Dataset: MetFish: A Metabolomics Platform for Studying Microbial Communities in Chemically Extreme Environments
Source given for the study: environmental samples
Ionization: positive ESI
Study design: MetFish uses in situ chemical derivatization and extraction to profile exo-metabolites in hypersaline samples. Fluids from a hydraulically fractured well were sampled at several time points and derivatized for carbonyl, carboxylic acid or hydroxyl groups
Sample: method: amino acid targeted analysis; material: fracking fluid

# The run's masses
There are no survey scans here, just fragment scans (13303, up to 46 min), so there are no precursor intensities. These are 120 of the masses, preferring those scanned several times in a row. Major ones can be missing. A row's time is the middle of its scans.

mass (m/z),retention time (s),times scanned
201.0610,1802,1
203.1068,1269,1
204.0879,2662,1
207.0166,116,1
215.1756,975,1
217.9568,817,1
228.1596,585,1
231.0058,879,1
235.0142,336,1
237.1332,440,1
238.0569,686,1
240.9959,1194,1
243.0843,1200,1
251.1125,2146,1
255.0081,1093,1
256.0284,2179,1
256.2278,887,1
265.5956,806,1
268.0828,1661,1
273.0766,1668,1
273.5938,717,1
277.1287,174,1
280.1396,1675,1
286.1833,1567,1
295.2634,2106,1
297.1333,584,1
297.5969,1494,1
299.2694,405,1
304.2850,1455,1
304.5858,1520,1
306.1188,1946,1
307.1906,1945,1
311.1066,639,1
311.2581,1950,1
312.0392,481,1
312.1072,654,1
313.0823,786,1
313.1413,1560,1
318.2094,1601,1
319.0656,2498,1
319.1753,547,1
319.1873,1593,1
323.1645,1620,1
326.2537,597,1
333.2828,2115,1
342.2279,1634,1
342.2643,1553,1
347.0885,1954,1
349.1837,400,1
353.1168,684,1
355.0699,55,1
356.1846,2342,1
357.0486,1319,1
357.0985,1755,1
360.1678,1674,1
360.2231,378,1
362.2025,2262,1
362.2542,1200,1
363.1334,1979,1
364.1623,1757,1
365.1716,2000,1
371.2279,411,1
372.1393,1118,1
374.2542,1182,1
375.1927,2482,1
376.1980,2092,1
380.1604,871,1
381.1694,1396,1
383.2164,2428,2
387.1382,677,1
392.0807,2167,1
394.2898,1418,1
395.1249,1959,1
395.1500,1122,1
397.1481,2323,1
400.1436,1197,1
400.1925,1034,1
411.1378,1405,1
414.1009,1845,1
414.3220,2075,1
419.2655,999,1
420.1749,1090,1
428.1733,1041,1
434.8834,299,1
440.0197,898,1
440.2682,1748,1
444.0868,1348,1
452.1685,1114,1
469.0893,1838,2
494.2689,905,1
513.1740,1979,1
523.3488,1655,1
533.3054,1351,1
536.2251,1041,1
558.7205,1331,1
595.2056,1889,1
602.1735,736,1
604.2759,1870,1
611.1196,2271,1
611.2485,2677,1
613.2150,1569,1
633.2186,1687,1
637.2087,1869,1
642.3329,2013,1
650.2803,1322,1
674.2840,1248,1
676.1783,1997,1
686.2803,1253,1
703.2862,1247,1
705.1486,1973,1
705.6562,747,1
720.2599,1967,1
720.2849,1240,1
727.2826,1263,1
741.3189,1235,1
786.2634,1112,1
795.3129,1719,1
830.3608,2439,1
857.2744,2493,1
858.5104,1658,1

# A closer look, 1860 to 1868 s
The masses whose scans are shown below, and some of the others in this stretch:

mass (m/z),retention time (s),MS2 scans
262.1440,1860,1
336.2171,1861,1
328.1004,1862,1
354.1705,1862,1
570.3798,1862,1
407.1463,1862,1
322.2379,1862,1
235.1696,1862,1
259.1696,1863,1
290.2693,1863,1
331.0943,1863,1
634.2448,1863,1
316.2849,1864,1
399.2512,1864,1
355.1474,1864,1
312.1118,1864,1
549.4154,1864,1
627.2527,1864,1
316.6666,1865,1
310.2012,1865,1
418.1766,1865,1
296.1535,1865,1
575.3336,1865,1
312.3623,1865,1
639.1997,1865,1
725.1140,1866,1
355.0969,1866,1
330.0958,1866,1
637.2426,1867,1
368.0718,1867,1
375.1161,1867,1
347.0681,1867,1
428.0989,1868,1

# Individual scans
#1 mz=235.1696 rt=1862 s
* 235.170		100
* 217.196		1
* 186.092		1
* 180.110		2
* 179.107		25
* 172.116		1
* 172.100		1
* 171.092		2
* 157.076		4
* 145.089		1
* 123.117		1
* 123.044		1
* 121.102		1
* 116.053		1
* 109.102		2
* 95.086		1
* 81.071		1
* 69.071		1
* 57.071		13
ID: [M+H]+ of C15H22O2; a weak lead is 3,5-Ditert-butyl-4-hydroxybenzaldehyde, CC(C)(C)c1cc(C=O)cc(C(C)(C)C)c1O or something close to it. (p = 0.56).
Possible structures for C15H22O2 [M+H]+ (probability): 3,5-Ditert-butyl-4-hydroxybenzaldehyde, CC(C)(C)c1cc(C=O)cc(C(C)(C)C)c1O: 0.43 | 3,5-Di-tert-butylsalicylaldehyde, CC(C)(C)c1cc(C=O)c(O)c(C(C)(C)C)c1: 0.06 | not listed: 0.51
Annotated peaks: 235.170 C15H23O2+ (precursor) | 179.107 C11H15O2+ | 109.102 C8H13+ | 95.086 C7H11+ | 57.071 C4H9+

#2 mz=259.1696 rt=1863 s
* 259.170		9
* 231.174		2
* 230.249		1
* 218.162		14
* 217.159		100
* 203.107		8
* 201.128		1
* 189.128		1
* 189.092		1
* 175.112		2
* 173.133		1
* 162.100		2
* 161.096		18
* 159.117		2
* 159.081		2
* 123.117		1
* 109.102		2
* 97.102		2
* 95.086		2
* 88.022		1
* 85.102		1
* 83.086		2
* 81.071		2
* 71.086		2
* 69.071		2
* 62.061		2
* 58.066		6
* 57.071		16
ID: The ion is C17H23O2+. (p = 0.95).
Annotated peaks: 259.170 C17H23O2+ (precursor) | 217.159 C15H21O+ | 203.107 C13H15O2+ | 161.096 C11H13O+ | 57.071 C4H9+

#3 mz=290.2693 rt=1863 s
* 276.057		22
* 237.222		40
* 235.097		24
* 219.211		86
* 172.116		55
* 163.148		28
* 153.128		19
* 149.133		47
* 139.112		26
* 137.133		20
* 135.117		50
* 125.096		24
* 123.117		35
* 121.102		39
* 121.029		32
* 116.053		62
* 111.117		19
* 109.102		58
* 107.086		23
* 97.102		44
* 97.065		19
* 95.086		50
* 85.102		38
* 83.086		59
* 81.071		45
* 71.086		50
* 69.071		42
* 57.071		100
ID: Ion C16H36NO3+, likely [M+NH4]+ of C16H32O3; structure open. (p = 1.00).
Possible structures for C16H32O3 [M+NH4]+ (probability): 16-hydroxypalmitic acid, O=C(O)CCCCCCCCCCCCCCCO: 0.16 | Hexadecanoic acid, 8-hydroxy-, (S)-, CCCCCCCCC(O)CCCCCCC(=O)O: 0.04 | 15-hydroxyhexadecanoate, CC(O)CCCCCCCCCCCCCC(=O)O: 0.03 | not listed: 0.77
Annotated peaks: 237.222 C16H29O+ | 219.211 C16H27+ | 153.128 C10H17O+ | 149.133 C11H17+ | 139.112 C9H15O+ | 137.133 C10H17+ | 135.117 C10H15+ | 125.096 C8H13O+ | 123.117 C9H15+ | 121.102 C9H13+ | 111.117 C8H15+ | 109.102 C8H13+ | 107.086 C8H11+ | 97.102 C7H13+ | 97.065 C6H9O+ | 95.086 C7H11+ | 85.102 C6H13+ | 83.086 C6H11+ | 81.071 C6H9+ | 71.086 C5H11+ | 69.071 C5H9+ | 57.071 C4H9+

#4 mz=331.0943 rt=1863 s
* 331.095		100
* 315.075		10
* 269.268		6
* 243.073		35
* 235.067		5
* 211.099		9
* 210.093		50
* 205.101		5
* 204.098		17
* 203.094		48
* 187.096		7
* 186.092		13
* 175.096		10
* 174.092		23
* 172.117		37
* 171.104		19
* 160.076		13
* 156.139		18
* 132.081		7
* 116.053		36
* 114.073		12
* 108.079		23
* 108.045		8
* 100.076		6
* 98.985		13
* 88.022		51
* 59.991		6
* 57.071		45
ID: Low-mass fragments fit 132.081 C9H10N+, 108.045 C6H6NO+, 100.076 C5H10NO+, 57.071 C4H9+.

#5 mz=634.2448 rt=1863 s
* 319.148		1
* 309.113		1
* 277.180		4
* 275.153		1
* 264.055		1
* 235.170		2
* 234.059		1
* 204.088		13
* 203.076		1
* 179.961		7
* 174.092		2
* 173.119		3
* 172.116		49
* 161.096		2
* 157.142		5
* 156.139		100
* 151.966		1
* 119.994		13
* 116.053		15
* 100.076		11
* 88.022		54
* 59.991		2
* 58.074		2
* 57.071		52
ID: Low-mass fragments fit 100.076 C5H10NO+, 57.071 C4H9+.

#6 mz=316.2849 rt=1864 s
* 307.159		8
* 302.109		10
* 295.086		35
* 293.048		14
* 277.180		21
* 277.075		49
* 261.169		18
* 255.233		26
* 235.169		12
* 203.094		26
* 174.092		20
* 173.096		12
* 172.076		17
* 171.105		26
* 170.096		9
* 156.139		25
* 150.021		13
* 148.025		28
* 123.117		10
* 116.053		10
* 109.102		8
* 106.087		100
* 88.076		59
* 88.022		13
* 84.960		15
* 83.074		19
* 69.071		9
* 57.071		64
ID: Best ion formula, uncertain: C18H38NO3+.

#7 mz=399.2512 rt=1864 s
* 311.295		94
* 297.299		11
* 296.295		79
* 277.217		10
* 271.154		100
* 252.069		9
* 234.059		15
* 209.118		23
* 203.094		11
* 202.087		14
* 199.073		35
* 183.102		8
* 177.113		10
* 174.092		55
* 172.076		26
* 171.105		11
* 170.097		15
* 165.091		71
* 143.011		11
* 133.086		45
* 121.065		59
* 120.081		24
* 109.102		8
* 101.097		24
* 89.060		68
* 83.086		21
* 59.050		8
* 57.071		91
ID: Low-mass fragments fit 121.065 C8H9O+, 120.081 C8H10N+, 109.102 C8H13+, 101.097 C6H13O+, 89.060 C4H9O2+, 83.086 C6H11+, 59.050 C3H7O+, 57.071 C4H9+.

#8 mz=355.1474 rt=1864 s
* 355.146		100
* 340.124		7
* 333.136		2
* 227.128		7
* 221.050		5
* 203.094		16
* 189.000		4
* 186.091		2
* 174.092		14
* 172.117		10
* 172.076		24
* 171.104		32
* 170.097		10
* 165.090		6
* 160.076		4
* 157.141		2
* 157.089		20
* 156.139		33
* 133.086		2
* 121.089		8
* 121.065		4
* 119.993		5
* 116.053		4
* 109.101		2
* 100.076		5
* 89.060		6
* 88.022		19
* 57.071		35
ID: Low-mass fragments fit 89.060 C4H9O2+, 57.071 C4H9+.

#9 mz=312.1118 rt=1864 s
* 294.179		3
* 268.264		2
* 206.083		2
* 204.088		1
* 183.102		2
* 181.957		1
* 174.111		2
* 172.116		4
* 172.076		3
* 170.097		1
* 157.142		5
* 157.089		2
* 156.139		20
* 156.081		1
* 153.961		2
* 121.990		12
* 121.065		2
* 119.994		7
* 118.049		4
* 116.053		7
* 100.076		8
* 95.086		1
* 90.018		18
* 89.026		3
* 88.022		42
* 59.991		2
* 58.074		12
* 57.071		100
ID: Low-mass fragments fit 100.076 C5H10NO+, 57.071 C4H9+. Tentative formulas, best first: C11H22NO7S+, score 0.22.

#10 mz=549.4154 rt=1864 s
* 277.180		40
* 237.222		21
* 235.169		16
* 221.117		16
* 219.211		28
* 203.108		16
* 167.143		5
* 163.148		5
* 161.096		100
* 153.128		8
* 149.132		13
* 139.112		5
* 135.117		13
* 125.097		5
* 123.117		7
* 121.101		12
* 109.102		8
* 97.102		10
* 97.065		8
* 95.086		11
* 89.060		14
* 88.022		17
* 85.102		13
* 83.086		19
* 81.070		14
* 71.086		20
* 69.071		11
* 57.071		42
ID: Best ion formula, uncertain: C33H57O6+. (p = 0.68).
Annotated peaks: 277.180 C17H25O3+ | 237.222 C16H29O+ | 221.117 C13H17O3+ | 219.211 C16H27+ | 203.108 C13H15O2+ | 167.143 C11H19O+ | 161.096 C11H13O+ | 153.128 C10H17O+ | 149.132 C11H17+ | 139.112 C9H15O+ | 135.117 C10H15+ | 125.097 C8H13O+ | 123.117 C9H15+ | 121.101 C9H13+ | 109.102 C8H13+ | 97.102 C7H13+ | 97.065 C6H9O+ | 95.086 C7H11+ | 85.102 C6H13+ | 83.086 C6H11+ | 81.070 C6H9+ | 71.086 C5H11+ | 69.071 C5H9+ | 57.071 C4H9+

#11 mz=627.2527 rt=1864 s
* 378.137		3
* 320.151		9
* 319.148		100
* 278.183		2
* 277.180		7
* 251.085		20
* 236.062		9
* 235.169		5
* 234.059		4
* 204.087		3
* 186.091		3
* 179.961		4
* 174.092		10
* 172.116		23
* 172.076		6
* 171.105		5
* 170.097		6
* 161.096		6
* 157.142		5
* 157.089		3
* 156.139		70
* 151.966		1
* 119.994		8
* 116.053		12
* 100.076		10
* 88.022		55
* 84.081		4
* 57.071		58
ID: Low-mass fragments fit 100.076 C5H10NO+, 57.071 C4H9+.

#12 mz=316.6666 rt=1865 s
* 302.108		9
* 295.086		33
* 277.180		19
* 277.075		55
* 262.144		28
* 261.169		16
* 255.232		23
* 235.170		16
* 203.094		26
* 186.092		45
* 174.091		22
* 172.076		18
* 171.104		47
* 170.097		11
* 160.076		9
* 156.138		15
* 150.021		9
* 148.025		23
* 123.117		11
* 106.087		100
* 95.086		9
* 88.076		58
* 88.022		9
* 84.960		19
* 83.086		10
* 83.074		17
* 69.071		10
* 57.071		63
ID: Low-mass fragments fit 106.087 C4H12NO2+, 95.086 C7H11+, 88.076 C4H10NO+, 83.086 C6H11+, 69.071 C5H9+, 57.071 C4H9+.

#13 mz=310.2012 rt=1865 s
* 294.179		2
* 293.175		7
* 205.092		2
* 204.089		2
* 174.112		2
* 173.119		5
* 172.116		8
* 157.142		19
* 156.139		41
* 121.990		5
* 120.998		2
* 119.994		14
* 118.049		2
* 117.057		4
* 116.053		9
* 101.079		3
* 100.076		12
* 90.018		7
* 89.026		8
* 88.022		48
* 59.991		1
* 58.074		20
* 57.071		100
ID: Best ion formula, uncertain: C17H28NO4+. (p = 0.68).
Annotated peaks: 293.175 C17H25O4+ | 156.139 C9H18NO+ | 100.076 C5H10NO+ | 57.071 C4H9+

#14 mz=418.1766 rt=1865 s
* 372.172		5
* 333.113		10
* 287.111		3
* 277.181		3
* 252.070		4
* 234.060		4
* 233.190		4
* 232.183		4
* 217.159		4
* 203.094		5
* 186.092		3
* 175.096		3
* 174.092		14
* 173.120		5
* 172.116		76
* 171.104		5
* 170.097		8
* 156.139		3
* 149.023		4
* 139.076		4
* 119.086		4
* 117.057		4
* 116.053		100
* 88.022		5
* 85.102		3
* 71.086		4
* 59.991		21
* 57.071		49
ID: Best ion formula, uncertain: C24H24N3O4+. Much of the strong signal is not assigned to this ion.

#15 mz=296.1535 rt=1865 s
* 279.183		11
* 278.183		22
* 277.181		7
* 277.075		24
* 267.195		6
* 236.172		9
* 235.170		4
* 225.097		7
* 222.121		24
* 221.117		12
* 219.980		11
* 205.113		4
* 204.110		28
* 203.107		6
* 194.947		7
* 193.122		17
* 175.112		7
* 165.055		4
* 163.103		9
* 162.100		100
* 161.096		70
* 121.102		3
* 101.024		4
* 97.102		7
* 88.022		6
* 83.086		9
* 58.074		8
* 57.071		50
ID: Low-mass fragments fit 97.102 C7H13+, 83.086 C6H11+, 57.071 C4H9+.

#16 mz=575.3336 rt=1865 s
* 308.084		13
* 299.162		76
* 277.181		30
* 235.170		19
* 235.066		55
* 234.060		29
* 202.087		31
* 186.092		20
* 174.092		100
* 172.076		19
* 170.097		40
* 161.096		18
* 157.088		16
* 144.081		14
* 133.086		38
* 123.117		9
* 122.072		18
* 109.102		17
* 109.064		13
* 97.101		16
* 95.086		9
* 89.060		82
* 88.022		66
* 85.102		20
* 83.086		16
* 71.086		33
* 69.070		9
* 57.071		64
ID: Low-mass fragments fit 144.081 C10H10N+, 123.117 C9H15+, 122.072 C6H8N3+, 109.102 C8H13+, 97.101 C7H13+, 95.086 C7H11+, 89.060 C4H9O2+, 85.102 C6H13+, 83.086 C6H11+, 71.086 C5H11+, 69.070 C5H9+, 57.071 C4H9+.

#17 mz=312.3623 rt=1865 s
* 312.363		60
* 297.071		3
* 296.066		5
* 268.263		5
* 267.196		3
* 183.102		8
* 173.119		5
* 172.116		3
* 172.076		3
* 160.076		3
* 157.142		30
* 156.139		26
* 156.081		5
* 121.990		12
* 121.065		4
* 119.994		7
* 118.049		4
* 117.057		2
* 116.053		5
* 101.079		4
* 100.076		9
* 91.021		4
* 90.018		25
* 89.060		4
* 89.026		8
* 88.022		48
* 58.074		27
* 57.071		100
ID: Low-mass fragments fit 100.076 C5H10NO+, 57.071 C4H9+.

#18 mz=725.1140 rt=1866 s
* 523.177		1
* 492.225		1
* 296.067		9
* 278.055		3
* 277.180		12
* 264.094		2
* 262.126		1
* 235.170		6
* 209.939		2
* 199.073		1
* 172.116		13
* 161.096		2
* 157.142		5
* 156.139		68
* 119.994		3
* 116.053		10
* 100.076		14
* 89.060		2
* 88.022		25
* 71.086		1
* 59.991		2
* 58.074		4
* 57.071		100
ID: Low-mass fragments fit 100.076 C5H10NO+, 57.071 C4H9+.

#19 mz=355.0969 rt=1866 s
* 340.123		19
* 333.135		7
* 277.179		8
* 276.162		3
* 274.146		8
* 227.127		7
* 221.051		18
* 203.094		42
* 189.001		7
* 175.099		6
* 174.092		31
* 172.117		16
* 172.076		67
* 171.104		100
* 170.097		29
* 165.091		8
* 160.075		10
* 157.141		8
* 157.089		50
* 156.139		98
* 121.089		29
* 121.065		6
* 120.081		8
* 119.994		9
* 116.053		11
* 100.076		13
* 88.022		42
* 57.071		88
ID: Low-mass fragments fit 121.065 C8H9O+, 120.081 C8H10N+, 100.076 C5H10NO+, 57.071 C4H9+. Tentative formulas, best first: C15H19N2O6S+, score 0.26.

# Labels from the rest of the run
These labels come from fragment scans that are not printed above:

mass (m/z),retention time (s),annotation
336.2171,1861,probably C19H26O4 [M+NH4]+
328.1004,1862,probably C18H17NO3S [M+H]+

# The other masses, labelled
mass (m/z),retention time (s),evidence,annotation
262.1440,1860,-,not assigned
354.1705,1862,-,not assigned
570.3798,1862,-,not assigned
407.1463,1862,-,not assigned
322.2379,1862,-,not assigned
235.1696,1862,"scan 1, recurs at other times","tentatively 3,5-Ditert-butyl-4-hydroxybenzaldehyde or an isomer, C15H22O2 [M+H]+, usually a lab contaminant (perhaps background, or a peak's tail)"
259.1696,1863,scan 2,C17H23O2+
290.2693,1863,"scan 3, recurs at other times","probably C16H32O3 [M+NH4]+ (perhaps background, or a peak's tail)"
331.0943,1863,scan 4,not assigned
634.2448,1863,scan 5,not assigned
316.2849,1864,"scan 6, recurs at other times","tentatively C18H38NO3+ (perhaps background, or a peak's tail)"
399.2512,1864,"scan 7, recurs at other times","not assigned (perhaps background, or a peak's tail)"
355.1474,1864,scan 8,not assigned
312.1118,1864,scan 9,not assigned
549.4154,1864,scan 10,tentatively C33H57O6+
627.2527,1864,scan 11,not assigned
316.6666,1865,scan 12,not assigned
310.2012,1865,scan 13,tentatively C17H28NO4+
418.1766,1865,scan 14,tentatively C24H24N3O4+ (the spectrum may be mixed)
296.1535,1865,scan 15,not assigned
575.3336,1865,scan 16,not assigned
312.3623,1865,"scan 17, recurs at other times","not assigned (perhaps background, or a peak's tail)"
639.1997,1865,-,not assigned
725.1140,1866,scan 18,not assigned
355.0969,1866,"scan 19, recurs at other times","not assigned (perhaps background, or a peak's tail)"
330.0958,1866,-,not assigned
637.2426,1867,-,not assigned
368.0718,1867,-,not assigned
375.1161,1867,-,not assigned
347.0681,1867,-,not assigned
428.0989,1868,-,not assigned